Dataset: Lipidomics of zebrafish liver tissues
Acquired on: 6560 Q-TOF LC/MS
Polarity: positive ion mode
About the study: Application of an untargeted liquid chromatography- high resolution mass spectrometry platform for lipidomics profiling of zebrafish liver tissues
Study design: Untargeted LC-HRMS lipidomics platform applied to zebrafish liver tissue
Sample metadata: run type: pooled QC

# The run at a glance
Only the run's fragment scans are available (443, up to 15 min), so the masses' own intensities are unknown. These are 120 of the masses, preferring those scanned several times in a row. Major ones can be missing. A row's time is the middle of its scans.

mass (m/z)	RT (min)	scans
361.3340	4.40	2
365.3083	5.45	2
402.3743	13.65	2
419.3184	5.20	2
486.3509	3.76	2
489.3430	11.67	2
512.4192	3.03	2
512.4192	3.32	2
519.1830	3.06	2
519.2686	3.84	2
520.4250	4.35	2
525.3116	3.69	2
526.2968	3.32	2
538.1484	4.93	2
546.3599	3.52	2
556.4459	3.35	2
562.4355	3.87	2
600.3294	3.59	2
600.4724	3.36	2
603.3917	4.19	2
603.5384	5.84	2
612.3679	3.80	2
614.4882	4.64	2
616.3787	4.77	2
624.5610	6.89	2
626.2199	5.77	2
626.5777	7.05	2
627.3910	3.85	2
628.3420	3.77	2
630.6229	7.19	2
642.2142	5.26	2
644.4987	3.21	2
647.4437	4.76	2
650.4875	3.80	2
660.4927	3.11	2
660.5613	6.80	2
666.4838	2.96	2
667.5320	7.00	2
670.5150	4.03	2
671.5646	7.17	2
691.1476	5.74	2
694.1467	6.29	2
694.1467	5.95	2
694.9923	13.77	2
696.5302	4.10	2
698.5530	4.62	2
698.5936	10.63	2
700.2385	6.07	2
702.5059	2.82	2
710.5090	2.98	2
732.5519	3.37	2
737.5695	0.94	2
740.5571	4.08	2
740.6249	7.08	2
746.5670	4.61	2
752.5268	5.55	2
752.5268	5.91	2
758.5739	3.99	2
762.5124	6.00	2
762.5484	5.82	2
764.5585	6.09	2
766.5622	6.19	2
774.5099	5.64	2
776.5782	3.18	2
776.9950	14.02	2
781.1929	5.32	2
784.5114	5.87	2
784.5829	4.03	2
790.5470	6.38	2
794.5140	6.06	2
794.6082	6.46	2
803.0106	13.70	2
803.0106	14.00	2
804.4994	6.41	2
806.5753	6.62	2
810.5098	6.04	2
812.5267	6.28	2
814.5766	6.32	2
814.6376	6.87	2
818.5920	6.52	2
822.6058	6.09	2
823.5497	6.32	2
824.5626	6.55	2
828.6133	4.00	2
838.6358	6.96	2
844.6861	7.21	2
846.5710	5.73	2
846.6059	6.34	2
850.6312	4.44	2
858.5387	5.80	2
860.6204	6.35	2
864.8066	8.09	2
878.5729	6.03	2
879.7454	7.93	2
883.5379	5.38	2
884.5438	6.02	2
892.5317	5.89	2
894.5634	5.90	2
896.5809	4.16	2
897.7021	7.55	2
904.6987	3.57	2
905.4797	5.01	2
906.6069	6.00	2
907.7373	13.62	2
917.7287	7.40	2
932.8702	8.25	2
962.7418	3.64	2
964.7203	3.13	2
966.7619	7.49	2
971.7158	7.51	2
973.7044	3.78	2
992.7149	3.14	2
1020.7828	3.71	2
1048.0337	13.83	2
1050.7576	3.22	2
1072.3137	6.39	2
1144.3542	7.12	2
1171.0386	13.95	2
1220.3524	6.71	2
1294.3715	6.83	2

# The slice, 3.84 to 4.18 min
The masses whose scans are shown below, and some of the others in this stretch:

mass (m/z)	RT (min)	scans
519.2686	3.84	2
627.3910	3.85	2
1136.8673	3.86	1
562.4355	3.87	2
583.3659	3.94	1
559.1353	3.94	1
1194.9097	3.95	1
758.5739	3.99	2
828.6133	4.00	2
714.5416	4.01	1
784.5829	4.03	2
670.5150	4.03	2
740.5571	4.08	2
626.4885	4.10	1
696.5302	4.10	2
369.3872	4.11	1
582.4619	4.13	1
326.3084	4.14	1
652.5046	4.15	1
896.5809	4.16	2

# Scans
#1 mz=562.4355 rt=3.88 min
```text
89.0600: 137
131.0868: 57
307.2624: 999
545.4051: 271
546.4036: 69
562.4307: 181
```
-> [M+NH4]+ of C30H56O8; a weak lead is CCCCCC=CCC=CCCCCCCCC(=O)OCCOCCOCCOCCOCCOCCO or something close to it. Confidence 0.63. Class: Fatty Acyls.
Annotated peaks:
- 307.2624 = C20H35O2+
- 545.4051 = C30H57O8+
- 562.4307 = C30H60NO8+ precursor

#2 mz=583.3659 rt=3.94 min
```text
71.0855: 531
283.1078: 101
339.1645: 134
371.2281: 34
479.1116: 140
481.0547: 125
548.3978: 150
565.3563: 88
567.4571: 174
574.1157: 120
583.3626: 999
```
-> Comes out with scan 1, and the two masses fit one molecule, C30H56O8, as [M+NH4]+ there and [M+K]+ here. That would make the ion C30H56KO8+.

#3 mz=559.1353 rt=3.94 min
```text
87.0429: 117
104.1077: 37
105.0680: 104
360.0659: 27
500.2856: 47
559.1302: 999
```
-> Fragments with one fitting formula: 104.1077 C5H14NO+, 87.0429 C4H7O2+. Often a marker: 104.1077 (choline); isomers are possible. No formula scored well. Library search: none.

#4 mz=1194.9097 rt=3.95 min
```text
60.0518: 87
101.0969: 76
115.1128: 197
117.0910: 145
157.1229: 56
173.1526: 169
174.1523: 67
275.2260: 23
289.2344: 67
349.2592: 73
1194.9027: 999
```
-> Fragments with one fitting formula: 157.1229 C9H17O2+, 101.0969 C6H13O+. No formula scored well. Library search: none.

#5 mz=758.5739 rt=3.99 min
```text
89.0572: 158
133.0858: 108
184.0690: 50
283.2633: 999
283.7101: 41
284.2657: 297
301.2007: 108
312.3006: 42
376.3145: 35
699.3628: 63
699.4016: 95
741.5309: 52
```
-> [M+NH4]+ of C38H76O13; a weak lead is CCCCCCCCCCCCCCCC(=O)OCCOCCOCCOCCOCCOCCOCCOCCOCCOCCOCCO or something close to it. Confidence 0.70.
Annotated peaks:
- 133.0858 = C6H13O3+
- 283.2633 = C18H35O2+
- 301.2007 = C16H29O5+
- 741.5309 = C38H77O13+

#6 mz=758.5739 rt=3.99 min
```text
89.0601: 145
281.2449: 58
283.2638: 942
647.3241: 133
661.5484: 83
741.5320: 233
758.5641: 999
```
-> [M+NH4]+ of C38H76O13; a weak lead is CCCCCCCCCCCCCCCC(=O)OCCOCCOCCOCCOCCOCCOCCOCCOCCOCCOCCO or something close to it. Confidence 0.65.
Annotated peaks:
- 89.0601 = C4H9O2+
- 283.2638 = C18H35O2+
- 741.5320 = C38H77O13+
- 758.5641 = C38H80NO13+ precursor

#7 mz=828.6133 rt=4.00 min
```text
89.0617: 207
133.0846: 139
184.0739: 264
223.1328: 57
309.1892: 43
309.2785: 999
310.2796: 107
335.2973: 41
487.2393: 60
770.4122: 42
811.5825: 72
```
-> [M+NH4]+ of C42H82O14; a weak lead is CCCCCCCCC=CCCCCCCCC(=O)OCCOCCOCCOCCOCCOCCOCCOCCOCCOCCOCCOCCO or something close to it. Confidence 0.63.
Annotated peaks:
- 223.1328 = C13H19O3+
- 309.1892 = C14H29O7+
- 309.2785 = C20H37O2+
- 487.2393 = C20H39O13+

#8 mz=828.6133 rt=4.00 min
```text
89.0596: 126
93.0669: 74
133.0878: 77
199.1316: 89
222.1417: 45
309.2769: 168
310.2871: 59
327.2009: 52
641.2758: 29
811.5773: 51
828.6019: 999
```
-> The ion is C42H86NO14+. This scan alone may not settle the call. Confidence 0.96.
Annotated peaks:
- 89.0596 = C4H9O2+
- 199.1316 = C11H19O3+
- 309.2769 = C20H37O2+
- 327.2009 = C14H31O8+
- 811.5773 = C42H83O14+
- 828.6019 = C42H86NO14+ precursor

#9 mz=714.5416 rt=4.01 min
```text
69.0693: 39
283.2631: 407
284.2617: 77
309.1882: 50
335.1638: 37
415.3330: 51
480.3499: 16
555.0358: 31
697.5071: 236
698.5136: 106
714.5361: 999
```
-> [M+NH4]+ of C36H72O12; a weak lead is CCCCCCCCCCCCCCCC(=O)OCCOCCOCCOCCOCCOCCOCCOCCOCCOCCO or something close to it. Confidence 0.66. Class: Fatty Acyls. This scan alone may not settle the call.
Annotated peaks:
- 69.0693 = C5H9+
- 283.2631 = C18H35O2+
- 697.5071 = C36H73O12+
- 714.5361 = C36H76NO12+ precursor

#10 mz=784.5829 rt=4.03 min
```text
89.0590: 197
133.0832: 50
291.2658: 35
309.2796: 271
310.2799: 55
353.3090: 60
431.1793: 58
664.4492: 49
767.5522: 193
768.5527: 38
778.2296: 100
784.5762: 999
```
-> The ion is C40H82NO13+. This scan alone may not settle the call. Confidence 0.96.
Annotated peaks:
- 89.0590 = C4H9O2+
- 309.2796 = C20H37O2+
- 353.3090 = C25H39N+•
- 767.5522 = C40H79O13+
- 784.5762 = C40H82NO13+ precursor

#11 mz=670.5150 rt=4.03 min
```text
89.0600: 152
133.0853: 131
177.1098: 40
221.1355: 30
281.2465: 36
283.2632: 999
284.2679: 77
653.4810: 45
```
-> [M+NH4]+ of C34H68O11; probably CCCCCCCCCCCCCCCC(=O)OCCOCCOCCOCCOCCOCCOCCOCCOCCO or a near isomer. Confidence 0.70.
Annotated peaks:
- 89.0600 = C4H9O2+
- 133.0853 = C6H13O3+
- 283.2632 = C18H35O2+
- 653.4810 = C34H69O11+

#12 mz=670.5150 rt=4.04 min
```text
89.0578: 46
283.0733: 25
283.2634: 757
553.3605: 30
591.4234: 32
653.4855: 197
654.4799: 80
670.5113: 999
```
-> [M+NH4]+ of C34H68O11; a weak lead is CCCCCCCCCCCCCCCC(=O)OCCOCCOCCOCCOCCOCCOCCOCCOCCO or something close to it. Confidence 0.68. Class: Fatty Acyls.
Annotated peaks:
- 283.2634 = C18H35O2+
- 653.4855 = C34H69O11+
- 654.4799 = C33H68NO11+
- 670.5113 = C34H72NO11+ precursor

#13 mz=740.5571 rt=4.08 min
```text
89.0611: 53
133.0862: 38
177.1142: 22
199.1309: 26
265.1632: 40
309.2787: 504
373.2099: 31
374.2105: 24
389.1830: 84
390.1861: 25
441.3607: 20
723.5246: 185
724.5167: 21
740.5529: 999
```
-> Likely formula C38H74O12 ([M+NH4]+, ion C38H78NO12+). Confidence 0.86. Class: Fatty Acyls. This scan alone may not settle the call.
Annotated peaks:
- 133.0862 = C6H13O3+
- 265.1632 = C12H25O6+
- 309.2787 = C20H37O2+
- 723.5246 = C38H75O12+
- 724.5167 = C37H74NO12+
- 740.5529 = C38H78NO12+ precursor
Chance of each structure for C38H74O12 [M+NH4]+:
- CCCCCCCCC=CCCCCCCCC(=O)OCCOCCOCCOCCOCCOCCOCCOCCOCCOCCO (in silico) 15%
- something else 85%

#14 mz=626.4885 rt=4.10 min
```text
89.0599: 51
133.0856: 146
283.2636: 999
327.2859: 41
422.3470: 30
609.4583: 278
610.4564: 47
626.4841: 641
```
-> [M+NH4]+ of C32H64O10; probably CCCCCCCCCCCCCCCC(=O)OCCOCCOCCOCCOCCOCCOCCOCCO or a near isomer. Confidence 0.76. Class: Fatty Acyls.
Annotated peaks:
- 89.0599 = C4H9O2+
- 133.0856 = C6H13O3+
- 283.2636 = C18H35O2+
- 609.4583 = C32H65O10+
- 626.4841 = C32H68NO10+ precursor

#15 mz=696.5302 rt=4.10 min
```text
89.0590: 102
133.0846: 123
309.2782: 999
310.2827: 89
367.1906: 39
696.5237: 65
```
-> [M+NH4]+ of C36H70O11; a weak lead is CCCCCCCCC=CCCCCCCCC(=O)OCCOCCOCCOCCOCCOCCOCCOCCOCCO or something close to it. Confidence 0.63. Class: Fatty Acyls.
Annotated peaks:
- 89.0590 = C4H9O2+
- 309.2782 = C20H37O2+
- 696.5237 = C36H74NO11+ precursor

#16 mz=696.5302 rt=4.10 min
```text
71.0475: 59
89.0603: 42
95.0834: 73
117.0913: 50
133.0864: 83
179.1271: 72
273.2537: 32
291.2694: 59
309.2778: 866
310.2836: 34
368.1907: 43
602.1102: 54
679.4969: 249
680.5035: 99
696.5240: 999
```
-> [M+NH4]+ of C36H70O11; a weak lead is CCCCCCCCC=CCCCCCCCC(=O)OCCOCCOCCOCCOCCOCCOCCOCCOCCO or something close to it. Confidence 0.56.
Annotated peaks:
- 89.0603 = C4H9O2+
- 117.0913 = C6H13O2+
- 133.0864 = C6H13O3+
- 179.1271 = C8H19O4+
- 291.2694 = C20H35O+
- 309.2778 = C20H37O2+
- 368.1907 = C15H30NO9+
- 679.4969 = C36H71O11+
- 696.5240 = C36H74NO11+ precursor

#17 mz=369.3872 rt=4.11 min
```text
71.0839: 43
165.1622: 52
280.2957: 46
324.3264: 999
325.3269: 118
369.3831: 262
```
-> Likely formula C23H48N2O ([M+H]+, ion C23H49N2O+). This scan alone may not settle the call. Confidence 0.88.
Annotated peaks:
- 324.3264 = C21H42NO+
- 369.3831 = C23H49N2O+ precursor
Chance of each structure for C23H48N2O [M+H]+:
- Stearamidopropyl dimethylamine, CCCCCCCCCCCCCCCCCC(=O)NCCCN(C)C 42%
- N-[3-(dimethylamino)propyl]-16-methylheptadecanamide, CC(C)CCCCCCCCCCCCCCC(=O)NCCCN(C)C 21%
- N-[1-(dimethylamino)propan-2-yl]octadecanamide, CCCCCCCCCCCCCCCCCC(=O)NC(C)CN(C)C 7%
- something else 30%

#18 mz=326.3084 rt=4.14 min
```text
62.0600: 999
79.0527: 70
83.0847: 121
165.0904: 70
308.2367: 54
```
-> NAE 18:1, C20H39NO2, [M+H]+; N-acylethanolamine by its class-specific fragments. The chain is known only by its carbons and double bonds.
Annotated peaks:
- 62.0600 = C2H8NO+
- 83.0847 = C6H11+

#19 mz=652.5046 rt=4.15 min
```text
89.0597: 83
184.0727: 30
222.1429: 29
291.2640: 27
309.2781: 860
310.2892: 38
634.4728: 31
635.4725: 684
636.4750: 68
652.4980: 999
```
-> Likely formula C34H66O10 ([M+NH4]+, ion C34H70NO10+). Confidence 0.96.
Annotated peaks:
- 309.2781 = C20H37O2+
- 635.4725 = C34H67O10+
- 652.4980 = C34H70NO10+ precursor
Chance of each structure for C34H66O10 [M+NH4]+:
- CCCCCCCCC=CCCCCCCCC(=O)OCCOCCOCCOCCOCCOCCOCCOCCO 46%
- something else 54%

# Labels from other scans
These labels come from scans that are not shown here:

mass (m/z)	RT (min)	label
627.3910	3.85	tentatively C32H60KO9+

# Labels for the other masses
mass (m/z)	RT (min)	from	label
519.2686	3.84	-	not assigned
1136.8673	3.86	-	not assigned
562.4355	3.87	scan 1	tentatively CCCCCC=CCC=CCCCCCCCC(=O)OCCOCCOCCOCCOCCOCCO or an isomer, C30H56O8 [M+NH4]+, usually a lab contaminant
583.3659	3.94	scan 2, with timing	probably [M+K]+ of the molecule that gives 562.4355 (tentatively CCCCCC=CCC=CCCCCCCCC(=O)OCCOCCOCCOCCOCCOCCO or an isomer), usually a lab contaminant
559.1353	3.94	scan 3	not assigned
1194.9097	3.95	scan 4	not assigned
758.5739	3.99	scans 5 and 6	tentatively CCCCCCCCCCCCCCCC(=O)OCCOCCOCCOCCOCCOCCOCCOCCOCCOCCOCCO or an isomer, C38H76O13 [M+NH4]+, usually a lab contaminant
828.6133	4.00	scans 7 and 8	tentatively CCCCCCCCC=CCCCCCCCC(=O)OCCOCCOCCOCCOCCOCCOCCOCCOCCOCCOCCOCCO or an isomer, C42H82O14 [M+NH4]+, usually a lab contaminant
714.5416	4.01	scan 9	tentatively CCCCCCCCCCCCCCCC(=O)OCCOCCOCCOCCOCCOCCOCCOCCOCCOCCO or an isomer, C36H72O12 [M+NH4]+, usually a lab contaminant
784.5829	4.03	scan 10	probably C40H82NO13+
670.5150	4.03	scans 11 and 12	likely CCCCCCCCCCCCCCCC(=O)OCCOCCOCCOCCOCCOCCOCCOCCOCCO or an isomer, C34H68O11 [M+NH4]+, usually a lab contaminant
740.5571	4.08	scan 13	probably C38H74O12 [M+NH4]+
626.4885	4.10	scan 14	likely CCCCCCCCCCCCCCCC(=O)OCCOCCOCCOCCOCCOCCOCCOCCO or an isomer, C32H64O10 [M+NH4]+, usually a lab contaminant
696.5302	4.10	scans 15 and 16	tentatively CCCCCCCCC=CCCCCCCCC(=O)OCCOCCOCCOCCOCCOCCOCCOCCOCCO or an isomer, C36H70O11 [M+NH4]+, usually a lab contaminant
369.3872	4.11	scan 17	probably C23H48N2O [M+H]+
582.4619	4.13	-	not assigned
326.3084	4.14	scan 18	NAE 18:1, C20H39NO2 [M+H]+
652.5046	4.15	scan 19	probably C34H66O10 [M+NH4]+
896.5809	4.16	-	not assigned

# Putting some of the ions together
- At 3.87 min, 2 masses probably come from one molecule, tentatively CCCCCC=CCC=CCCCCCCCC(=O)OCCOCCOCCOCCOCCOCCO or an isomer (C30H56O8), usually a lab contaminant: 562.4355 [M+NH4]+ and 583.3659 [M+K]+.